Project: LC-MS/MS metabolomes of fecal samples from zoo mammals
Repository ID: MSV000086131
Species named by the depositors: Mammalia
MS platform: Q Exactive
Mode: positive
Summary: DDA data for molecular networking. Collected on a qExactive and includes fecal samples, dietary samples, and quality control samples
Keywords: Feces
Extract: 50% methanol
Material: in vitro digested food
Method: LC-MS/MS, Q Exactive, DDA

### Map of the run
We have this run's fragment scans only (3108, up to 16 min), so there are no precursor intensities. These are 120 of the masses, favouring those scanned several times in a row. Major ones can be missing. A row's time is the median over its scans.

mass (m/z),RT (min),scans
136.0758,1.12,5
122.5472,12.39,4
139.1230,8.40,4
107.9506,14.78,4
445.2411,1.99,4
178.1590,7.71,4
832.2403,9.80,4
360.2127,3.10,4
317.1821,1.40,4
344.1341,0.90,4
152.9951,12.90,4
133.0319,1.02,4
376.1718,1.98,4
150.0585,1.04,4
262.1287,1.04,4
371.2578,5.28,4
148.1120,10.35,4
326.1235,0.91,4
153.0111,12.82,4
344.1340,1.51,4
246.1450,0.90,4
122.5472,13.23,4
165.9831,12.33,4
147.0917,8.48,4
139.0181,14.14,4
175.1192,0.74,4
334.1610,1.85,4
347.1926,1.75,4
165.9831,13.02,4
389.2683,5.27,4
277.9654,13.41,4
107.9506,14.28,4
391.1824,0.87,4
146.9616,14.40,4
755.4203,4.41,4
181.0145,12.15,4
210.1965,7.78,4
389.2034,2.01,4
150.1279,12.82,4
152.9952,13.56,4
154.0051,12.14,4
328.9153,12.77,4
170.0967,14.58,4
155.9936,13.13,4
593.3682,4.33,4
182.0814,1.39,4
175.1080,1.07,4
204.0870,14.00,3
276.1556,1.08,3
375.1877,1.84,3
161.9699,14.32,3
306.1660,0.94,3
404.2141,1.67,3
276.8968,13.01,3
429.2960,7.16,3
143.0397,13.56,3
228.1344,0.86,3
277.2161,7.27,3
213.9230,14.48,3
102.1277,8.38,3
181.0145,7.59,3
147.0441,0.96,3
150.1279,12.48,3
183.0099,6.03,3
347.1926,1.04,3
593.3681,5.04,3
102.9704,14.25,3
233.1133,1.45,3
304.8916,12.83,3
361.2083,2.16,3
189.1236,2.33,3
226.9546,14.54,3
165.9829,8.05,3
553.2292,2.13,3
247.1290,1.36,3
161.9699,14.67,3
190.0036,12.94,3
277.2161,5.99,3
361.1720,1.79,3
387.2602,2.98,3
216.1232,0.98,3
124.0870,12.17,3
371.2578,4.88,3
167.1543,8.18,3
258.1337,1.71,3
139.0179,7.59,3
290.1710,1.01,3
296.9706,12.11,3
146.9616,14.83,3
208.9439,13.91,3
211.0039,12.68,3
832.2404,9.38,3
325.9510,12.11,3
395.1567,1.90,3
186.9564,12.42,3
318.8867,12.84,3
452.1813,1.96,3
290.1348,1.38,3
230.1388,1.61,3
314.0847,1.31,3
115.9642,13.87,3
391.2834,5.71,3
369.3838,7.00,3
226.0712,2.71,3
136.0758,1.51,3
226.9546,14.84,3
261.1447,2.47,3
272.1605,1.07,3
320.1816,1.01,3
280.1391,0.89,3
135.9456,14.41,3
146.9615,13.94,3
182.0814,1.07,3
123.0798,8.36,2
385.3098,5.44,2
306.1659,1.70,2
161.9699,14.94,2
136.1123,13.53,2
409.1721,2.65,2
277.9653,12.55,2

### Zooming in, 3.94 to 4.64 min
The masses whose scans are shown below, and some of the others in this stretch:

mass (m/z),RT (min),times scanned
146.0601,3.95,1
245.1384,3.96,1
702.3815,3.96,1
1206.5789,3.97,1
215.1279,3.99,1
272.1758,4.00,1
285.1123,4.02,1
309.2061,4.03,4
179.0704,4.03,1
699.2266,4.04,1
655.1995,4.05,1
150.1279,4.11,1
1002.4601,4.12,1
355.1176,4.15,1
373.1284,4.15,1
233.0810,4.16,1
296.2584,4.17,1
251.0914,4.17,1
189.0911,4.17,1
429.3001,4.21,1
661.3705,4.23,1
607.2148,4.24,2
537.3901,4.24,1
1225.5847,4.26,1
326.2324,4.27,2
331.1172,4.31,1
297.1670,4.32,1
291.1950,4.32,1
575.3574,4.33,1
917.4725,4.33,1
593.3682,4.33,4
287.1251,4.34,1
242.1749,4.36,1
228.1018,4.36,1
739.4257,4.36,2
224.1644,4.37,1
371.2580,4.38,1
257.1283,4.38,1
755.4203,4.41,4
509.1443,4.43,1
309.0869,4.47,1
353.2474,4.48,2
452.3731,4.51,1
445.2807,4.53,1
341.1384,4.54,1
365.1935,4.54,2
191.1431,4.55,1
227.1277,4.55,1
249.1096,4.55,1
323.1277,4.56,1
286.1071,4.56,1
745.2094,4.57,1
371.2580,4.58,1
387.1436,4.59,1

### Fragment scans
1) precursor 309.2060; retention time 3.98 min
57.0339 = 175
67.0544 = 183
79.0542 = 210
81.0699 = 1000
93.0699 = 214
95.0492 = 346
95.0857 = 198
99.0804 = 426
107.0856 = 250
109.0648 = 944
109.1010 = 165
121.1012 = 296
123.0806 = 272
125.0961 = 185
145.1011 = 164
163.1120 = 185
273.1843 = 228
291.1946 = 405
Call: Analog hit: FA 18:3;O2 | [M+H-H2O]+ | delta +15.9949 | +O. That gives C18H29O4+. The scaffold is a hypothesis.
Peak formulas, by exact mass:
  57.0339: C3H5O+
  67.0544: C5H7+
  79.0542: C6H7+
  81.0699: C6H9+
  93.0699: C7H9+
  95.0492: C6H7O+
  95.0857: C7H11+
  99.0804: C6H11O+
  107.0856: C8H11+
  109.0648: C7H9O+
  109.1010: C8H13+
  121.1012: C9H13+
  123.0806: C8H11O+
  125.0961: C8H13O+
  145.1011: C11H13+
  163.1120: C11H15O+
  291.1946: C18H27O3+

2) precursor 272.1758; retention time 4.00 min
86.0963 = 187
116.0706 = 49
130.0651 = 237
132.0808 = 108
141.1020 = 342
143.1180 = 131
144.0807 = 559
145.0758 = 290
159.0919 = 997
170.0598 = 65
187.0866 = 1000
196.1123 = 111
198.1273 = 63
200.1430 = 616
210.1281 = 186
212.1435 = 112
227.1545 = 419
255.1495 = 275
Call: Ion formula C16H22N3O+; adduct and structure open. Confidence 0.94.
Peak formulas, by exact mass:
  86.0963: C5H12N+
  130.0651: C9H8N+
  132.0808: C9H10N+
  141.1020: C7H13N2O+
  143.1180: C7H15N2O+
  144.0807: C10H10N+
  145.0758: C9H9N2+
  159.0919: C10H11N2+
  170.0598: C11H8NO+
  187.0866: C11H11N2O+
  196.1123: C14H14N+
  198.1273: C14H16N+
  200.1430: C14H18N+
  210.1281: C15H16N+
  212.1435: C15H18N+
  227.1545: C15H19N2+
  255.1495: C16H19N2O+

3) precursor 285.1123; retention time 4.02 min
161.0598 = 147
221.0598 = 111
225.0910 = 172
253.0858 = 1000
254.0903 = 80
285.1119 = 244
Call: [M+H-H2O]+ of C17H18O5; best candidate, uncertain: guaiacyl chalcone, COc1cc(C=CC(O)c2ccc(O)c(OC)c2)ccc1O. Confidence 0.53.
Chance of each structure:
  0.53 guaiacyl chalcone, COc1cc(C=CC(O)c2ccc(O)c(OC)c2)ccc1O as [M+H-H2O]+
  0.04 COc1cc(C=C=Cc2ccc(O)c(OC)c2)ccc1O as [M+H]+
  0.43 none of these
Peak formulas, by exact mass:
  161.0598: C10H9O2+
  221.0598: C15H9O2+
  225.0910: C15H13O2+
  253.0858: C16H13O3+
  285.1119: C17H17O4+ (precursor)

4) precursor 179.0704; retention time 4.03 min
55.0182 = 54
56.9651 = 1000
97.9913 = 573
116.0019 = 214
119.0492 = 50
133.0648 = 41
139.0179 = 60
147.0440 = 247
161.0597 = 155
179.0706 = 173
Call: Ion formula C10H11O3+; adduct and structure open. Much of the strong signal is not assigned to this ion.

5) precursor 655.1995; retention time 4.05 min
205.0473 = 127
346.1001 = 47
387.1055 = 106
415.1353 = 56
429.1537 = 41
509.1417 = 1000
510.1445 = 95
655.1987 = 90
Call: Tentative composition C31H36NaO14+. Confidence 0.74.
Peak formulas, by exact mass:
  205.0473: C9H10NaO4+
  387.1055: C18H20NaO8+
  415.1353: C20H24NaO8+
  429.1537: C23H25O8+
  509.1417: C25H26NaO10+
  655.1987: C31H36NaO14+ (precursor)

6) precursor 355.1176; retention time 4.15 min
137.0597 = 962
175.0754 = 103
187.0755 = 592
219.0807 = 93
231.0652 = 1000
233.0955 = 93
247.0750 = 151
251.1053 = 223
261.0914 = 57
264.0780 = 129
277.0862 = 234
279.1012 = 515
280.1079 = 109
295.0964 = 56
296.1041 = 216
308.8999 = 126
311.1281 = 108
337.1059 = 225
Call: Ion formula C20H19O6+; adduct and structure open. Confidence 1.00.
Chance of each structure:
  0.07 COc1cc(C2OC(=O)C3C(c4ccc(O)c(OC)c4)OCC23)ccc1O as [M+H-H2O]+
  0.06 COc1cc(C2c3cc(O)c(OC)cc3C(O)C3COC(=O)C23)ccc1O as [M+H-H2O]+
  0.03 COc1cc(C2=C3C(=O)OCC3Cc3cc(OC)c(O)cc32)ccc1O as [M+H]+ (in silico)
  0.84 none of these
Peak formulas, by exact mass:
  137.0597: C8H9O2+
  175.0754: C11H11O2+
  187.0755: C12H11O2+
  219.0807: C16H11O+
  231.0652: C13H11O4+
  233.0955: C17H13O+
  247.0750: C17H11O2+
  261.0914: C18H13O2+
  264.0780: C17H12O3+•
  277.0862: C18H13O3+
  279.1012: C18H15O3+
  295.0964: C18H15O4+
  296.1041: C18H16O4+•
  311.1281: C19H19O4+
  337.1059: C20H17O5+

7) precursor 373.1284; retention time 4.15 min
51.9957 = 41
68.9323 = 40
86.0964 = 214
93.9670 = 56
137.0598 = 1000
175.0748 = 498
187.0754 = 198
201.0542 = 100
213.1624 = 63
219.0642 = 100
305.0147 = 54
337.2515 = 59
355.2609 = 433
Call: By mass alone: 137.0598 C8H9O2+, 86.0964 C5H12N+.

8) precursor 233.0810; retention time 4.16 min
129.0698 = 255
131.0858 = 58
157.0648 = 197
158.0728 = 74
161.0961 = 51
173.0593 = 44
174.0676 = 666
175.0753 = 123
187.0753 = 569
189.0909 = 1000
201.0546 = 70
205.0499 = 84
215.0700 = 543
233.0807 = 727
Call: Ion formula C13H13O4+; adduct and structure open. Confidence 1.00.
Peak formulas, by exact mass:
  129.0698: C10H9+
  131.0858: C10H11+
  157.0648: C11H9O+
  161.0961: C11H13O+
  173.0593: C11H9O2+
  174.0676: C11H10O2+•
  175.0753: C11H11O2+
  187.0753: C12H11O2+
  189.0909: C12H13O2+
  201.0546: C12H9O3+
  205.0499: C11H9O4+
  215.0700: C13H11O3+
  233.0807: C13H13O4+ (precursor)

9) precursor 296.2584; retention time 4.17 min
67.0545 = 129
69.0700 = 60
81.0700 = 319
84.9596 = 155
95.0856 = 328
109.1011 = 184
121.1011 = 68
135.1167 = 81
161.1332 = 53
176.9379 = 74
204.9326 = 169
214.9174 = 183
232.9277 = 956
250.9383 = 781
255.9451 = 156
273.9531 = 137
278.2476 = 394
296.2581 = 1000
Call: Neutral losses: H2O to 278.2476. By mass alone: 135.1167 C10H15+, 121.1011 C9H13+, 109.1011 C8H13+, 95.0856 C7H11+, 81.0700 C6H9+, 69.0700 C5H9+, 67.0545 C5H7+.

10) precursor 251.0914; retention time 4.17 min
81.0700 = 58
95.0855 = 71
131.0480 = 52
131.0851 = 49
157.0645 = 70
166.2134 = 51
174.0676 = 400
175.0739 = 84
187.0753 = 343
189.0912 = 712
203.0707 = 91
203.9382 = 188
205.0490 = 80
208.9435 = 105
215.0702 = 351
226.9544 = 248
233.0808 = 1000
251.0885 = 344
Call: Likely formula C13H14O5 ([M+H]+, ion C13H15O5+). Confidence 0.93.
Chance of each structure for C13H14O5 [M+H]+:
  0.06 Citrinin, CC1=C2C(=COC(C)C2C)C(=O)C(C(=O)O)=C1O
  0.04 Clearanol H, C=C1OC(=O)c2c(O)cc(OC)c(CO)c2C1C
  0.90 none of these
Peak formulas, by exact mass:
  81.0700: C6H9+
  95.0855: C7H11+
  131.0851: C10H11+
  157.0645: C11H9O+
  174.0676: C11H10O2+•
  187.0753: C12H11O2+
  189.0912: C12H13O2+
  203.0707: C12H11O3+
  205.0490: C11H9O4+
  215.0702: C13H11O3+
  233.0808: C13H13O4+
  251.0885: C13H15O5+ (precursor)

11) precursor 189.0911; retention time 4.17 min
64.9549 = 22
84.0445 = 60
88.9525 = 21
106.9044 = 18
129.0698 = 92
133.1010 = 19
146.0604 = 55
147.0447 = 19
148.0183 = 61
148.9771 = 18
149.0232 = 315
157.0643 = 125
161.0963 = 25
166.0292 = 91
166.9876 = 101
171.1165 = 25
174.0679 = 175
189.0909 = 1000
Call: Tentative composition C12H13O2+.

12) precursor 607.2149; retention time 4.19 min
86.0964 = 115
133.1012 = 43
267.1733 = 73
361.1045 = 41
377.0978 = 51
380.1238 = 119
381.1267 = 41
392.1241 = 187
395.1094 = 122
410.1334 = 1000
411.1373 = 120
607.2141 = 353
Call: By mass alone: 86.0964 C5H12N+.

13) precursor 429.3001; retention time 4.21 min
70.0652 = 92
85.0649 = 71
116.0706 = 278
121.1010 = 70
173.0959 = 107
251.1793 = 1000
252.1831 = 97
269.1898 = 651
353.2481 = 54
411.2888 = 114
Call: Ion formula C27H41O4+; adduct and structure open. Confidence 1.00. Class: Steroids and steroid derivatives.
Peak formulas, by exact mass:
  85.0649: C5H9O+
  121.1010: C9H13+
  173.0959: C12H13O+
  251.1793: C19H23+
  269.1898: C19H25O+
  353.2481: C24H33O2+
  411.2888: C27H39O3+

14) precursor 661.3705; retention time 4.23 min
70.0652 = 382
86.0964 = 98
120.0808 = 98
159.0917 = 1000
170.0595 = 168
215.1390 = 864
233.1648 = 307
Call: Likely formula C36H48N6O6 ([M+H]+, ion C36H49N6O6+). Confidence 0.99.
Peak formulas, by exact mass:
  70.0652: C4H8N+
  86.0964: C5H12N+
  120.0808: C8H10N+
  159.0917: C10H11N2+
  170.0595: C11H8NO+
  215.1390: C10H19N2O3+
  233.1648: C14H21N2O+

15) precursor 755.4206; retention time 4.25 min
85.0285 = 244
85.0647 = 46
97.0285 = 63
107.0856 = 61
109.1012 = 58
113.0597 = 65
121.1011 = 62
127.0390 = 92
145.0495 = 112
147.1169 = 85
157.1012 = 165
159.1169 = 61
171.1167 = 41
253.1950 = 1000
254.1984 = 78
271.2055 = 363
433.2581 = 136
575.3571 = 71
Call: Likely formula C39H62O14 ([M+H]+, ion C39H63O14+). Confidence 0.98.
Peak formulas, by exact mass:
  85.0285: C4H5O2+
  85.0647: C5H9O+
  97.0285: C5H5O2+
  107.0856: C8H11+
  109.1012: C8H13+
  113.0597: C6H9O2+
  121.1011: C9H13+
  127.0390: C6H7O3+
  145.0495: C6H9O4+
  147.1169: C11H15+
  157.1012: C12H13+
  159.1169: C12H15+
  171.1167: C13H15+
  253.1950: C19H25+
  271.2055: C19H27O+
  433.2581: C25H37O6+
  575.3571: C33H51O8+

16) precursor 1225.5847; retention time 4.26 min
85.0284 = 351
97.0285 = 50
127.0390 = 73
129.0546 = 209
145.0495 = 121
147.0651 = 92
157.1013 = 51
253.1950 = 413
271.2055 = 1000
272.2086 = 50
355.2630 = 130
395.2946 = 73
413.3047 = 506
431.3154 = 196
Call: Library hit: CC1OC(OC2C(CO)OC(OC3CCC4(C)C(=CCC5C4CCC4(C)C5CC5OC6(CCC(C)(COC7OC(CO)C(O)C(O)C7O)O6)C(C)C54)C3)C(OC3OC(CO)C(O)C(OC4OC(CO)C(O)C(O)C4O)C3O)C2O)C(O)C(O)C1O; C57H92O28; [M+H]+. Isomers are not excluded. (Steroids and steroid derivatives).
Peak formulas, by exact mass:
  85.0284: C4H5O2+
  97.0285: C5H5O2+
  127.0390: C6H7O3+
  129.0546: C6H9O3+
  145.0495: C6H9O4+
  147.0651: C6H11O4+
  157.1013: C12H13+
  253.1950: C19H25+
  271.2055: C19H27O+
  355.2630: C24H35O2+
  395.2946: C27H39O2+
  413.3047: C27H41O3+
  431.3154: C27H43O4+

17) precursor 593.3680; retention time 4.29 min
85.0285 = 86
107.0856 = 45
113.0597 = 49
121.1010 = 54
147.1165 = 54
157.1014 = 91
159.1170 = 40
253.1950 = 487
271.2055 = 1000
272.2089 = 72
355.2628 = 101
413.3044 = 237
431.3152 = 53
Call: Likely formula C33H52O9 ([M+H]+, ion C33H53O9+). Confidence 0.92. Class: Steroids and steroid derivatives.
Peak formulas, by exact mass:
  85.0285: C4H5O2+
  107.0856: C8H11+
  113.0597: C6H9O2+
  121.1010: C9H13+
  147.1165: C11H15+
  157.1014: C12H13+
  159.1170: C12H15+
  253.1950: C19H25+
  271.2055: C19H27O+
  355.2628: C24H35O2+
  413.3044: C27H41O3+
  431.3152: C27H43O4+

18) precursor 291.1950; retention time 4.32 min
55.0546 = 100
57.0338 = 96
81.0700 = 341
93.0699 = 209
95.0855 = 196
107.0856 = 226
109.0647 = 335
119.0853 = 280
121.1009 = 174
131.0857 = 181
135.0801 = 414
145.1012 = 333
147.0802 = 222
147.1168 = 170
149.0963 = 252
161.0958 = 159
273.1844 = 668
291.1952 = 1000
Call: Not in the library, but it fragments like 8-[3-oxo-2-[(E)-pent-2-enyl]cyclopenten-1-yl]octanoic acid (CCC=CCC1=C(CCCCCCCC(=O)O)CCC1=O) offset by -2.0157 = -H2. Likely C18H26O3, observed as [M+H]+. Treat the relationship as a lead only.
Peak formulas, by exact mass:
  81.0700: C6H9+
  93.0699: C7H9+
  95.0855: C7H11+
  107.0856: C8H11+
  109.0647: C7H9O+
  119.0853: C9H11+
  121.1009: C9H13+
  131.0857: C10H11+
  135.0801: C9H11O+
  145.1012: C11H13+
  147.0802: C10H11O+
  147.1168: C11H15+
  149.0963: C10H13O+
  161.0958: C11H13O+
  273.1844: C18H25O2+
  291.1952: C18H27O3+ (precursor)

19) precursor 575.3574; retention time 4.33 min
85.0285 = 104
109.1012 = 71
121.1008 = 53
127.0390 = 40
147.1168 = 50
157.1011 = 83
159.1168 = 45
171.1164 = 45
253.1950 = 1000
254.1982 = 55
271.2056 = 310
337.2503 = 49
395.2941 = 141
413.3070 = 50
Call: Tentatively C=C1CCC2(OC1)OC1CC3C4CC=C5CC(OC6OC(CO)C(O)C(O)C6O)CCC5(C)C4CCC3(C)C1C2C or a related isomer (C33H50O8, [M+H]+). Confidence 0.52.
Chance of each structure for C33H50O8 [M+H]+:
  0.19 C=C1CCC2(OC1)OC1CC3C4CC=C5CC(OC6OC(CO)C(O)C(O)C6O)CCC5(C)C4CCC3(C)C1C2C
  0.81 none of these
Peak formulas, by exact mass:
  85.0285: C4H5O2+
  109.1012: C8H13+
  121.1008: C9H13+
  127.0390: C6H7O3+
  147.1168: C11H15+
  157.1011: C12H13+
  159.1168: C12H15+
  171.1164: C13H15+
  253.1950: C19H25+
  271.2056: C19H27O+
  395.2941: C27H39O2+

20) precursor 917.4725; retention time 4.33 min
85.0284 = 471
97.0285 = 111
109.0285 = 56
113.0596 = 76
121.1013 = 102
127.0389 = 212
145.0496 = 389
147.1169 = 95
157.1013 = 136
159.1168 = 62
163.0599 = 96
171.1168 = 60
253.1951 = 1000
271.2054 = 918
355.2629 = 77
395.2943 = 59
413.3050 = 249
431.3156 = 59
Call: Ion formula C45H73O19+; adduct and structure open. Confidence 1.00. Class: Steroids and steroid derivatives.
Peak formulas, by exact mass:
  85.0284: C4H5O2+
  97.0285: C5H5O2+
  109.0285: C6H5O2+
  113.0596: C6H9O2+
  121.1013: C9H13+
  127.0389: C6H7O3+
  145.0496: C6H9O4+
  147.1169: C11H15+
  157.1013: C12H13+
  159.1168: C12H15+
  163.0599: C6H11O5+
  171.1168: C13H15+
  253.1951: C19H25+
  271.2054: C19H27O+
  355.2629: C24H35O2+
  395.2943: C27H39O2+
  413.3050: C27H41O3+
  431.3156: C27H43O4+

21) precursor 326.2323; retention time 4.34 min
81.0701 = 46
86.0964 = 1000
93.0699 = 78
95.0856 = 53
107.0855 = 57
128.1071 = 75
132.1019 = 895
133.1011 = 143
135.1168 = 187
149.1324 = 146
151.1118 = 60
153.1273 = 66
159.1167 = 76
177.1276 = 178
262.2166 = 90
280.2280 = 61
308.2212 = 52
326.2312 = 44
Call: Likely formula C18H31NO4 ([M+H]+, ion C18H32NO4+). Confidence 0.70. Class: Carboxylic acids and derivatives.
Chance of each structure for C18H31NO4 [M+H]+:
  0.21 N-<9,10-dihydrojasmonoyl>-(S)-isoleucine, CCCCCC1C(=O)CCC1CC(=O)NC(C(=O)O)C(C)CC
  0.79 none of these
Peak formulas, by exact mass:
  81.0701: C6H9+
  86.0964: C5H12N+
  93.0699: C7H9+
  95.0856: C7H11+
  107.0855: C8H11+
  128.1071: C7H14NO+
  132.1019: C6H14NO2+
  133.1011: C10H13+
  135.1168: C10H15+
  149.1324: C11H17+
  151.1118: C10H15O+
  153.1273: C10H17O+
  159.1167: C12H15+
  177.1276: C12H17O+
  262.2166: C17H28NO+
  280.2280: C17H30NO2+
  308.2212: C18H30NO3+
  326.2312: C18H32NO4+ (precursor)

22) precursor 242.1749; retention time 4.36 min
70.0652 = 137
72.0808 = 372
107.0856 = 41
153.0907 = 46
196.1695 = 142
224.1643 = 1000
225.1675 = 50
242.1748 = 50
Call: Likely formula C13H23NO3 ([M+H]+, ion C13H24NO3+). Confidence 0.98.
Chance of each structure for C13H23NO3 [M+H]+:
  0.20 O=C(O)CCCCCCCC(=O)N1CCCC1 (in silico)
  0.80 none of these
Peak formulas, by exact mass:
  70.0652: C4H8N+
  72.0808: C4H10N+
  107.0856: C8H11+
  153.0907: C9H13O2+
  196.1695: C12H22NO+
  224.1643: C13H22NO2+
  242.1748: C13H24NO3+ (precursor)

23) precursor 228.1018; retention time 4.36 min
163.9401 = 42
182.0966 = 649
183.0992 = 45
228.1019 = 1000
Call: Ion formula C14H14NO2+; adduct and structure open. Confidence 0.99.
Peak formulas, by exact mass:
  182.0966: C13H12N+
  228.1019: C14H14NO2+ (precursor)

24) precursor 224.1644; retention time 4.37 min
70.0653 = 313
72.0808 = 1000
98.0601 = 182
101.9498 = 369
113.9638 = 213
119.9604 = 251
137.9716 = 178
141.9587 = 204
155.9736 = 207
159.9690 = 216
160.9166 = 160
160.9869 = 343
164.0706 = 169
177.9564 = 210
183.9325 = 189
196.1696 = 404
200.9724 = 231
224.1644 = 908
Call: Ion formula C13H22NO2+; adduct and structure open. Much of the strong signal is not assigned to this ion.

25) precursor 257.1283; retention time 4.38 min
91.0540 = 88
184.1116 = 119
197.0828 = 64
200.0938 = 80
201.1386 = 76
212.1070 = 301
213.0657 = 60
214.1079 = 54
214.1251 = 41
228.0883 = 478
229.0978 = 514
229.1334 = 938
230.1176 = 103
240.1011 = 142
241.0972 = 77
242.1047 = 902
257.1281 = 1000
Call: Ion formula C15H17N2O2+; adduct and structure open. Confidence 1.00.
Peak formulas, by exact mass:
  91.0540: C7H7+
  184.1116: C13H14N+
  201.1386: C13H17N2+
  212.1070: C14H14NO+
  213.0657: C12H9N2O2+
  229.0978: C13H13N2O2+
  229.1334: C14H17N2O+
  230.1176: C14H16NO2+
  240.1011: C15H14NO2+
  241.0972: C14H13N2O2+
  242.1047: C14H14N2O2+•
  257.1281: C15H17N2O2+ (precursor)

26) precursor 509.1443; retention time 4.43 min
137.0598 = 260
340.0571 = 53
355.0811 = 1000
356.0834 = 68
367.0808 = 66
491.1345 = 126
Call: Ion formula C27H25O10+; adduct and structure open. Confidence 0.98.
Peak formulas, by exact mass:
  137.0598: C8H9O2+
  355.0811: C19H15O7+
  367.0808: C20H15O7+
  491.1345: C27H23O9+

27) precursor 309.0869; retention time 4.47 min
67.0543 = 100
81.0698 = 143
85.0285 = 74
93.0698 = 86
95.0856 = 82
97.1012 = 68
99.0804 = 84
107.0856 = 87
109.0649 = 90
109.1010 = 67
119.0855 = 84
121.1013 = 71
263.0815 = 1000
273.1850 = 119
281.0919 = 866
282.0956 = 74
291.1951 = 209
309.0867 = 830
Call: Likely formula C17H12N2O4 ([M+H]+, ion C17H13N2O4+). Confidence 0.94.
Chance of each structure for C17H12N2O4 [M+H]+:
  0.47 Flazin, O=C(O)c1cc2c([nH]c3ccccc32)c(-c2ccc(CO)o2)n1
  0.07 O=C(O)c1ccc2c(=O)n3c(c(O)c2n1)-c1ccccc1CC3
  0.46 none of these
Peak formulas, by exact mass:
  67.0543: C5H7+
  85.0285: C4H5O2+
  263.0815: C16H11N2O2+
  281.0919: C16H13N2O3+
  309.0867: C17H13N2O4+ (precursor)

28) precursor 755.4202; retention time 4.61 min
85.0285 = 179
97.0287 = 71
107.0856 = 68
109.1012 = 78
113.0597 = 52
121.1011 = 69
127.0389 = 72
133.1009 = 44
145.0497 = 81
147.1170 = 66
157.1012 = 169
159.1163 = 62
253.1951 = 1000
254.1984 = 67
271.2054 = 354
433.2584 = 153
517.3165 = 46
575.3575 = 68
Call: Likely formula C39H62O14 ([M+H]+, ion C39H63O14+). Confidence 0.97. Class: Steroids and steroid derivatives.
Peak formulas, by exact mass:
  85.0285: C4H5O2+
  97.0287: C5H5O2+
  107.0856: C8H11+
  109.1012: C8H13+
  113.0597: C6H9O2+
  121.1011: C9H13+
  127.0389: C6H7O3+
  133.1009: C10H13+
  145.0497: C6H9O4+
  147.1170: C11H15+
  157.1012: C12H13+
  159.1163: C12H15+
  253.1951: C19H25+
  271.2054: C19H27O+
  433.2584: C25H37O6+
  517.3165: C30H45O7+
  575.3575: C33H51O8+

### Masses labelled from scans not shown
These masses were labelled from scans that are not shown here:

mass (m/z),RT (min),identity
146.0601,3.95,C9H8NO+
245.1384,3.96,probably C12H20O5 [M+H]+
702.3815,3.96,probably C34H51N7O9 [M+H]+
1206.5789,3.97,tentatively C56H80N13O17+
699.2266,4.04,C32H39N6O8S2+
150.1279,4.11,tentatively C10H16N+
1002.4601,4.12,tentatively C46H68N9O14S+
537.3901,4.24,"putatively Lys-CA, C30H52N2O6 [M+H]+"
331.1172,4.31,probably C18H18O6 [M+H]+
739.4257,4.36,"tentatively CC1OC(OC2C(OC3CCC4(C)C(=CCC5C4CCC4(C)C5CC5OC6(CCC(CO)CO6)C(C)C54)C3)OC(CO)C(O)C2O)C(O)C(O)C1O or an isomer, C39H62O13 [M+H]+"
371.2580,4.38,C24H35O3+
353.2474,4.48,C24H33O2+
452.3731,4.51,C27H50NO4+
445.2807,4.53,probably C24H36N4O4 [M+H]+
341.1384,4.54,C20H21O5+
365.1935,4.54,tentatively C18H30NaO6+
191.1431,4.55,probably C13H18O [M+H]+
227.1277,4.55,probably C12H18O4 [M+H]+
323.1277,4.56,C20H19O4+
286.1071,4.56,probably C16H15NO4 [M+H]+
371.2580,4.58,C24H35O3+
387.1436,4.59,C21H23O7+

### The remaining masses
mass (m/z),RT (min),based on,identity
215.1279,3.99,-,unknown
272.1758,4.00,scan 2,C16H22N3O+
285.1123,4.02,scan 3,"tentatively guaiacyl chalcone, C17H18O5 [M+H-H2O]+"
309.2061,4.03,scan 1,C18H29O4+
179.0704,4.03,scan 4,probably C10H11O3+ (the spectrum may be mixed)
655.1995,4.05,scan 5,tentatively C31H36NaO14+
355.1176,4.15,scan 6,C20H19O6+
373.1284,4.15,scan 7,unknown
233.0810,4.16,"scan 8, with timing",probably [M+H-H2O]+ of the molecule that gives 251.0914 (C13H14O5)
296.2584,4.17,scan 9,unknown
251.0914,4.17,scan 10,probably C13H14O5 [M+H]+
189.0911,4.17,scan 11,tentatively C12H13O2+
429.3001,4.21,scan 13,C27H41O4+
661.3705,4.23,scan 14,probably C36H48N6O6 [M+H]+
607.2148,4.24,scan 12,unknown
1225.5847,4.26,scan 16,"putatively CC1OC(OC2C(CO)OC(OC3CCC4(C)C(=CCC5C4CCC4(C)C5CC5OC6(CCC(C)(COC7OC(CO)C(O)C(O)C7O)O6)C(C)C54)C3)C(OC3OC(CO)C(O)C(OC4OC(CO)C(O)C(O)C4O)C3O)C2O)C(O)C(O)C1O or an isomer, C57H92O28 [M+H]+"
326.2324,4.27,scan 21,probably C18H31NO4 [M+H]+
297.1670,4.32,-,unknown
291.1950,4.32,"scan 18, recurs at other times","probably C18H26O3 [M+H]+ (perhaps background, or a peak's tail)"
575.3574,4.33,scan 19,"tentatively C=C1CCC2(OC1)OC1CC3C4CC=C5CC(OC6OC(CO)C(O)C(O)C6O)CCC5(C)C4CCC3(C)C1C2C or an isomer, C33H50O8 [M+H]+"
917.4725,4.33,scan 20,C45H73O19+
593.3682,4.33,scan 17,probably C33H52O9 [M+H]+
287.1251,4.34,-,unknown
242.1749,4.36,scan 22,probably C13H23NO3 [M+H]+
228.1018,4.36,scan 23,C14H14NO2+
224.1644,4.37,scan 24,probably C13H22NO2+ (the spectrum may be mixed)
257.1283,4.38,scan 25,C15H17N2O2+
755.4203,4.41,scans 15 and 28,probably C39H62O14 [M+H]+
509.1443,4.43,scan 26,C27H25O10+
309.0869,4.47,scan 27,probably C17H12N2O4 [M+H]+
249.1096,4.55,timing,probably [M+Na]+ of the molecule that gives 227.1277 (C12H18O4)
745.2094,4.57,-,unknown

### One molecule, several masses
- At 4.17 min, 2 masses probably come from one molecule, C13H14O5: 251.0914 [M+H]+ and 233.0810 [M+H-H2O]+.
- At 4.55 min, 2 masses probably come from one molecule, C12H18O4: 227.1277 [M+H]+ and 249.1096 [M+Na]+.